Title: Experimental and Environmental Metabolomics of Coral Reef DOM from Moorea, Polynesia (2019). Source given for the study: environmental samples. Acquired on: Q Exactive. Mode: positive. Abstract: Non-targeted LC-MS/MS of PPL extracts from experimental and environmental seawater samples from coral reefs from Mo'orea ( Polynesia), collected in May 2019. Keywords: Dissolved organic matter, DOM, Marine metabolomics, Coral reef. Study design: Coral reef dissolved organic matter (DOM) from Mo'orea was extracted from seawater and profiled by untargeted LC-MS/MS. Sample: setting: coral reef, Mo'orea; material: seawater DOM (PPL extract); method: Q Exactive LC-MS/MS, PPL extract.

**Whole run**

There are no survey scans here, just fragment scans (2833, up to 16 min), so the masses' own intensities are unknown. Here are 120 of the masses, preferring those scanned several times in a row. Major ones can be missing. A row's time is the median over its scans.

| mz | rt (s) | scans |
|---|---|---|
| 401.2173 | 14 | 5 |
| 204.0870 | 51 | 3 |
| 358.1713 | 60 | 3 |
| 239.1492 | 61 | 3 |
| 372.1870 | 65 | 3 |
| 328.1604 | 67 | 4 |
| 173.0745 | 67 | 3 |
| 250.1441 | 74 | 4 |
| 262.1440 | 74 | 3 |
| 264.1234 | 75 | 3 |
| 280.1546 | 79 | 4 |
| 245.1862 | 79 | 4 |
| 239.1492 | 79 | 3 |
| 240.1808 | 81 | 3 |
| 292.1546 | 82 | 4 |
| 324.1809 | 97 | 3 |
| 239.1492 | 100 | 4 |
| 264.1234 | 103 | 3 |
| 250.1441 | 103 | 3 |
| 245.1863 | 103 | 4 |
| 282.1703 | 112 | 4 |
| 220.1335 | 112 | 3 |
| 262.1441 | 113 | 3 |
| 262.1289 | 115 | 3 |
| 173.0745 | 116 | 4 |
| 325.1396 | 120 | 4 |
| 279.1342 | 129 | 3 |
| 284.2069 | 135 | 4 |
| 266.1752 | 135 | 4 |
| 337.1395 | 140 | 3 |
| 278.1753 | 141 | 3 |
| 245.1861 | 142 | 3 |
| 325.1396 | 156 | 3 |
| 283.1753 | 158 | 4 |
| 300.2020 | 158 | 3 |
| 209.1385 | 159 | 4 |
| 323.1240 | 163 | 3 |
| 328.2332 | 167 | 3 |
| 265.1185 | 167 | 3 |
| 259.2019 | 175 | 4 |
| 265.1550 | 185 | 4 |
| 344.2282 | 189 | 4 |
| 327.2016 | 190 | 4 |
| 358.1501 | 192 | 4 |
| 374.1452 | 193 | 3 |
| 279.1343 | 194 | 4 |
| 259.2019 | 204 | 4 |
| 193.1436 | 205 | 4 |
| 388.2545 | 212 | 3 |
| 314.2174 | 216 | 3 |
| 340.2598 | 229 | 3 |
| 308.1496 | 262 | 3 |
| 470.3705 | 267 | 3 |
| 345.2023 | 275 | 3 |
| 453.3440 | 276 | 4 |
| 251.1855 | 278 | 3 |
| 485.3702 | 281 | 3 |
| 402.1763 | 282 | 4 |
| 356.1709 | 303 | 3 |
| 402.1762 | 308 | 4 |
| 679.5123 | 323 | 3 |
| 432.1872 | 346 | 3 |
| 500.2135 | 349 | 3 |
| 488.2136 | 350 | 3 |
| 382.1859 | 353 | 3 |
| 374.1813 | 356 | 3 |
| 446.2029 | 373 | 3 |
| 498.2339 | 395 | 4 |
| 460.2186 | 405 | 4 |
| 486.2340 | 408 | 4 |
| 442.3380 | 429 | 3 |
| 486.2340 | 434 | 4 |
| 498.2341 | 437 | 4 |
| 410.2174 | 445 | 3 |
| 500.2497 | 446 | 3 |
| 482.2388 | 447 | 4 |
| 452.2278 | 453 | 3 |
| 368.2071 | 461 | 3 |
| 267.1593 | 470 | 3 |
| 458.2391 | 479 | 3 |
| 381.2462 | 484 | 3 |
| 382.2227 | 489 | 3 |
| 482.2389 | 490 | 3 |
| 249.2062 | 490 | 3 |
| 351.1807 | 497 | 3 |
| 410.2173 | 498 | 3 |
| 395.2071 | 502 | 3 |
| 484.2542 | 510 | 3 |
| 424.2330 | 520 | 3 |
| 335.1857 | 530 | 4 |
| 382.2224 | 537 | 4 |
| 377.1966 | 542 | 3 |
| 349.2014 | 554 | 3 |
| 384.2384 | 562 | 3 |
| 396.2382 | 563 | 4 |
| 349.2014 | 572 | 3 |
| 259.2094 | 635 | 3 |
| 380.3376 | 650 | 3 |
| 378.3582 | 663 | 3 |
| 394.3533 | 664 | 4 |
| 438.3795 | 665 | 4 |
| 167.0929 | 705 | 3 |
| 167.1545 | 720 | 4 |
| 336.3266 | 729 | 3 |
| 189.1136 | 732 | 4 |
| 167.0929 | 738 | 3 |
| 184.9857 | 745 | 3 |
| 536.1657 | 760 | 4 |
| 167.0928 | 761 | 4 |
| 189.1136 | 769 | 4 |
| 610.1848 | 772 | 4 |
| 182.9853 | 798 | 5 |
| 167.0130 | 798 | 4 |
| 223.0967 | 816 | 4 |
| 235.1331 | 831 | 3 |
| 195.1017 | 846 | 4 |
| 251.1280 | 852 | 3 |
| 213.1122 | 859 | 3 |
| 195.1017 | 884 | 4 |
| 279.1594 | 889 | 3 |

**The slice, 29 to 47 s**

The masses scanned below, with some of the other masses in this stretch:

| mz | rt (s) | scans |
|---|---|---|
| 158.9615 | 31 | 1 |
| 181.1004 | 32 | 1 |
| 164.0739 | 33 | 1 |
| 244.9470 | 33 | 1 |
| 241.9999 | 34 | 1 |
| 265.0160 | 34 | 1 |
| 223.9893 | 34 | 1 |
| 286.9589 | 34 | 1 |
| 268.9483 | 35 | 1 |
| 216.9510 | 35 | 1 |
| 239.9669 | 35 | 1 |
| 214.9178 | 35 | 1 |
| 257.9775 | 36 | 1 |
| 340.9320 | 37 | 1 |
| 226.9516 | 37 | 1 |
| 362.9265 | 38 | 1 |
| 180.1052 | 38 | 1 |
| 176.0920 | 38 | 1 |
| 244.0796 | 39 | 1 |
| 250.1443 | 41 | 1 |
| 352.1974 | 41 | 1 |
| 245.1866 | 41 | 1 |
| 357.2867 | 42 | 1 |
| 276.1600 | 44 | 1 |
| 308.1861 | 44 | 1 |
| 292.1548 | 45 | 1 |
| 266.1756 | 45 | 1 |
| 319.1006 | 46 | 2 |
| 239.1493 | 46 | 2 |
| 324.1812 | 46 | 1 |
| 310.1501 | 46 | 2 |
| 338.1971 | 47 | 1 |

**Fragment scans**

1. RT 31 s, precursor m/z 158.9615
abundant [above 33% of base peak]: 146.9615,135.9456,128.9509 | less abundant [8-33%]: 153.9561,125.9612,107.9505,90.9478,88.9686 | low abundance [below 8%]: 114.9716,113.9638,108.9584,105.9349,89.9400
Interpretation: Likely salt cluster ion. Confidence 0.80.

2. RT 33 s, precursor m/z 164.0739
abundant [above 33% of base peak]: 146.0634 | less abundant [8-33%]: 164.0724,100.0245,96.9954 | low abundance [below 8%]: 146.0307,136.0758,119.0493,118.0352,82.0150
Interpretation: Best ion formula, uncertain: C6H14NO2S+. Another ion of the same compound would help confirm this. Confidence 0.76.
Annotated peaks: 164.0724 = precursor; 146.0634 = C6H12NOS+ (loss of H2O)

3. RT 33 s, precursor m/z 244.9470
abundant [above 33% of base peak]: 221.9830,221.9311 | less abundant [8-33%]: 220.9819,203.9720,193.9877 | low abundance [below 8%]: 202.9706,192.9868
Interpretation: Likely inorganic or metal-containing ion. Confidence 0.80.

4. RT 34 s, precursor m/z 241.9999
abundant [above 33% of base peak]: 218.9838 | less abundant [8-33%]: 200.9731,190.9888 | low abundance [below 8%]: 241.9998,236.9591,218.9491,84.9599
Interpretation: Likely inorganic or metal-containing ion. Confidence 0.80.

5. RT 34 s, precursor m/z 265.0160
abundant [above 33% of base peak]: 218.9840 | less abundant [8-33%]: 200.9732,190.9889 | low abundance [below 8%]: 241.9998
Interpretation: Likely metal adduct ion. Confidence 0.66.

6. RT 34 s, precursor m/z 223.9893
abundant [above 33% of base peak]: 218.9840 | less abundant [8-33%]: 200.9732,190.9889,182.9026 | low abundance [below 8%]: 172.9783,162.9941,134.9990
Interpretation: Likely metal adduct ion. Confidence 0.58.

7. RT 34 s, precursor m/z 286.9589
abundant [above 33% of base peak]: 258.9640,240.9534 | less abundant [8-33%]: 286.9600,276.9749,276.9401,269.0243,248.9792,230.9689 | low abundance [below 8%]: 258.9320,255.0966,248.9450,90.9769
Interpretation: Likely inorganic or metal-containing ion. Confidence 0.80.

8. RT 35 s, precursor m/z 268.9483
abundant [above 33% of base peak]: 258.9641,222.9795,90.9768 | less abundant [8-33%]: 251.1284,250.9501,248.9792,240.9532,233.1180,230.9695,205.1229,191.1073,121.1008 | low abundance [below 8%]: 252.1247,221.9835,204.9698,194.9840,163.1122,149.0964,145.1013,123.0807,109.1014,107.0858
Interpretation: Likely inorganic or metal-containing ion. This scan alone may not settle the call. Confidence 0.78.

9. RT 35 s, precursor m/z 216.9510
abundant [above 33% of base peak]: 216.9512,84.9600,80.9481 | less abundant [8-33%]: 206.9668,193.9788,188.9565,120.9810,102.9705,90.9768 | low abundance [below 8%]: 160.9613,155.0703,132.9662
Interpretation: Likely inorganic or metal-containing ion. Confidence 0.80.

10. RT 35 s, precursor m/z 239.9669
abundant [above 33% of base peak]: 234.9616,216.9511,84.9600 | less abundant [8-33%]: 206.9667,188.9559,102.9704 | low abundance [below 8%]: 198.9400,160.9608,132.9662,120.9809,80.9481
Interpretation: Likely inorganic or metal-containing ion. Confidence 0.80.

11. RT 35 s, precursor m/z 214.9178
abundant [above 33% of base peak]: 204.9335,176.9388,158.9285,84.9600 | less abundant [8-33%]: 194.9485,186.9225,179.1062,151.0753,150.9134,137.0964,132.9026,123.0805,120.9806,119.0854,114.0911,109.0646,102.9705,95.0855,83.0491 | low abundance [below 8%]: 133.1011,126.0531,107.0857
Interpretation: Likely inorganic or metal-containing ion. This scan alone may not settle the call. Confidence 0.78.

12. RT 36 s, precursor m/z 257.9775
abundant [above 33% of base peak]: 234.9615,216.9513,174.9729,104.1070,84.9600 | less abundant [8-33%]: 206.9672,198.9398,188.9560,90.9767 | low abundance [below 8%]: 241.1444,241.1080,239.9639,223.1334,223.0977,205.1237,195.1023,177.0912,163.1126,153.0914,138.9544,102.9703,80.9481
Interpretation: Likely inorganic or metal-containing ion. This scan alone may not settle the call. Confidence 0.78.

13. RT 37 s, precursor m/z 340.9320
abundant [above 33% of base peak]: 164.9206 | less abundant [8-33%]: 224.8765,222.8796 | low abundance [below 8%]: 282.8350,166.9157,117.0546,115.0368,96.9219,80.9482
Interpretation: Likely inorganic or metal-containing ion. Confidence 0.80.

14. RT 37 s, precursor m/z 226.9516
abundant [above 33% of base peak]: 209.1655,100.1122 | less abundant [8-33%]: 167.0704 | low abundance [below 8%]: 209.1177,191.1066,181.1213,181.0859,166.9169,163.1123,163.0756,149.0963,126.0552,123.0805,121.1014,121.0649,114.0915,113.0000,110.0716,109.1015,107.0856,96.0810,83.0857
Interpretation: Likely salt cluster ion. This scan alone may not settle the call. Confidence 0.95.

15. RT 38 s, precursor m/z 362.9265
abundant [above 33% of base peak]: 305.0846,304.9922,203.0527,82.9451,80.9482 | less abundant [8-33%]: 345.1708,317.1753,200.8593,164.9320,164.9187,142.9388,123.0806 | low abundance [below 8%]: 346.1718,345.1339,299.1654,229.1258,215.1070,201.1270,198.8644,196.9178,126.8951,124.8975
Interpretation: Likely salt cluster ion. Confidence 0.80.

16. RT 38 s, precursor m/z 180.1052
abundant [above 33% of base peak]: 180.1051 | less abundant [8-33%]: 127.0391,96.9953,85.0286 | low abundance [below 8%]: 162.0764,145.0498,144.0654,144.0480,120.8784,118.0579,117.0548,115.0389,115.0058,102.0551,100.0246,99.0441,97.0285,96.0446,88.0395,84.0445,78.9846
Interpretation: No confident formula. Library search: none.

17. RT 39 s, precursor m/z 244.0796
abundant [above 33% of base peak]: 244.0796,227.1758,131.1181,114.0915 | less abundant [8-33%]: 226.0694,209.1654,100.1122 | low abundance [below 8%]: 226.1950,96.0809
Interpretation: Composition C8H15NNaO6+; not identified further. Another ion of the same compound would help confirm this.

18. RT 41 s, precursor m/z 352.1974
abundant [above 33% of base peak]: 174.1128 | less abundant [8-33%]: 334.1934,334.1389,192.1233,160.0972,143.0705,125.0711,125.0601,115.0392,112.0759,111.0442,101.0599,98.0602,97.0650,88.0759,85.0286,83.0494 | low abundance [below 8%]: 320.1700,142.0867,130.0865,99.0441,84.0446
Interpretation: Best ion formula, uncertain: C15H30NO8+. This scan alone may not settle the call. Confidence 0.75.
Annotated peaks: 320.1700 = C14H26NO7+ (loss of CH4O); 192.1233 = C8H18NO4+; 174.1128 = C8H16NO3+; 160.0972 = C7H14NO3+; 143.0705 = C7H11O3+; 142.0867 = C7H12NO2+; 130.0865 = C6H12NO2+; 125.0601 = C7H9O2+; 115.0392 = C5H7O3+; 112.0759 = C6H10NO+; 111.0442 = C6H7O2+; 101.0599 = C5H9O2+; 99.0441 = C5H7O2+; 98.0602 = C5H8NO+; 97.0650 = C6H9O+; 88.0759 = C4H10NO+; 85.0286 = C4H5O2+; 84.0446 = C4H6NO+; 83.0494 = C5H7O+

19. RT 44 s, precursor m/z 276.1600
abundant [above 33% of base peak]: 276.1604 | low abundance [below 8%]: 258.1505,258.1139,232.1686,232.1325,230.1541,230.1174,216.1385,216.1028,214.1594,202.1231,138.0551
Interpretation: Composition C16H22NO3+; not identified further. Confidence 1.00.
Possible structures for C16H21NO3 [M+H]+ (probability): 12% Annotine, CC12CC34C5CCCN3CC=CC4(O)C1CC5OC2=O; 4% O=C1CC2=C(CCCN3CCC4=CCC(O)CC423)CO1; 3% Annotinine, CC1CC23C4CCCN2CC2OC2C13C1CC4OC1=O; 81% other
Annotated peaks: 276.1604 = precursor; 230.1541 = C15H20NO+ (loss of CH2O2); 230.1174 = C14H16NO2+ (loss of C2H6O); 216.1385 = C14H18NO+ (loss of C2H4O2); 216.1028 = C13H14NO2+ (loss of C3H8O); 214.1594 = C15H20N+ (loss of CH2O3); 202.1231 = C13H16NO+ (loss of C3H6O2); 138.0551 = C7H8NO2+

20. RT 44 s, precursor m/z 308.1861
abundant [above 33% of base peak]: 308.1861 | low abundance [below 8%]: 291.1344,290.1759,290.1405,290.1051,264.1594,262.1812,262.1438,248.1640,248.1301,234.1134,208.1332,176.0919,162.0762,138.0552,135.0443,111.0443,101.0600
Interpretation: Composition C17H26NO4+; not identified further. This scan alone may not settle the call. Confidence 0.94.
Annotated peaks: 308.1861 = precursor; 290.1759 = C17H24NO3+ (loss of H2O); 264.1594 = C15H22NO3+ (loss of C2H4O); 262.1812 = C16H24NO2+ (loss of CH2O2); 262.1438 = C15H20NO3+ (loss of C2H6O); 248.1640 = C15H22NO2+ (loss of C2H4O2); 234.1134 = C13H16NO3+ (loss of C4H10O); 208.1332 = C12H18NO2+; 176.0919 = C7H14NO4+; 162.0762 = C6H12NO4+; 138.0552 = C7H8NO2+; 135.0443 = C8H7O2+; 111.0443 = C6H7O2+; 101.0600 = C5H9O2+

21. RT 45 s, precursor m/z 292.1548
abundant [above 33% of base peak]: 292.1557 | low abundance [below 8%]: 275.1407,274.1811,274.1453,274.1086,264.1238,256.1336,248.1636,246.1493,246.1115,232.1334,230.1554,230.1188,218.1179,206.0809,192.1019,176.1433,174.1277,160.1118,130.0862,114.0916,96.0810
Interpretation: Composition C16H22NO4+; not identified further. Confidence 1.00.
Annotated peaks: 292.1557 = precursor; 264.1238 = C14H18NO4+ (loss of C2H4); 256.1336 = C16H18NO2+ (loss of 2 H2O); 246.1493 = C15H20NO2+ (loss of CH2O2); 232.1334 = C14H18NO2+ (loss of C2H4O2); 230.1188 = C14H16NO2+ (loss of C2H6O2); 218.1179 = C13H16NO2+ (loss of C3H6O2); 206.0809 = C11H12NO3+ (loss of C5H10O); 192.1019 = C11H14NO2+; 176.1433 = C12H18N+; 174.1277 = C12H16N+; 160.1118 = C11H14N+; 130.0862 = C6H12NO2+; 114.0916 = C6H12NO+; 96.0810 = C6H10N+

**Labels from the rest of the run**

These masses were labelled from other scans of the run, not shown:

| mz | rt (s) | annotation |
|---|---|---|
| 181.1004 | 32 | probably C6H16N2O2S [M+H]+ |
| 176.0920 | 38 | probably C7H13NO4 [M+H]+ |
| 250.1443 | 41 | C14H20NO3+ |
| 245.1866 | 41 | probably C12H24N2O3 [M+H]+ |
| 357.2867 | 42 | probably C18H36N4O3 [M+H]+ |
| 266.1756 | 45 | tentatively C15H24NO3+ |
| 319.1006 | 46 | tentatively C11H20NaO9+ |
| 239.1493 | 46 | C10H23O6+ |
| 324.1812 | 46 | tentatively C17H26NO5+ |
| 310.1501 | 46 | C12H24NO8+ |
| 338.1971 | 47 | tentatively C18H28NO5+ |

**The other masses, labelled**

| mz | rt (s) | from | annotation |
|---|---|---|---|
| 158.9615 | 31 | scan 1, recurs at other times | probably a salt cluster ion (perhaps background, or a peak's tail) |
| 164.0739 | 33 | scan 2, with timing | probably [M+H-NH3]+ of the molecule that gives 181.1004 (C6H16N2O2S) |
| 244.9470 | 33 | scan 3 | probably an inorganic or metal-containing ion |
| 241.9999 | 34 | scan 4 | probably an inorganic or metal-containing ion |
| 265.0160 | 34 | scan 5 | probably a metal adduct ion |
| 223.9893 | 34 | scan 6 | probably a metal adduct ion |
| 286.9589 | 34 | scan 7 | probably an inorganic or metal-containing ion |
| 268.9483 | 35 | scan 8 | probably an inorganic or metal-containing ion |
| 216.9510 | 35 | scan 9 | probably an inorganic or metal-containing ion |
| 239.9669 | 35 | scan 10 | probably an inorganic or metal-containing ion |
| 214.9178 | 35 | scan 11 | probably an inorganic or metal-containing ion |
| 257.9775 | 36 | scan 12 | probably an inorganic or metal-containing ion |
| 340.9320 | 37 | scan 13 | probably an inorganic or metal-containing ion |
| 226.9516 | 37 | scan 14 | probably a salt cluster ion |
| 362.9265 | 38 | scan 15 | probably a salt cluster ion |
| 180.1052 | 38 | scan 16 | not assigned |
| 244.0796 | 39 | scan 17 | probably C8H15NNaO6+ |
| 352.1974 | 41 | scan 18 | tentatively C15H30NO8+ |
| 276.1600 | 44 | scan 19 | C16H22NO3+ |
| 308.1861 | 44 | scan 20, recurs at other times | probably C17H26NO4+ (perhaps background, or a peak's tail) |
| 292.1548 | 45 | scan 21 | C16H22NO4+ |

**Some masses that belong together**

- At 32 s, 2 masses probably come from one molecule, C6H16N2O2S: 181.1004 [M+H]+ and 164.0739 [M+H-NH3]+.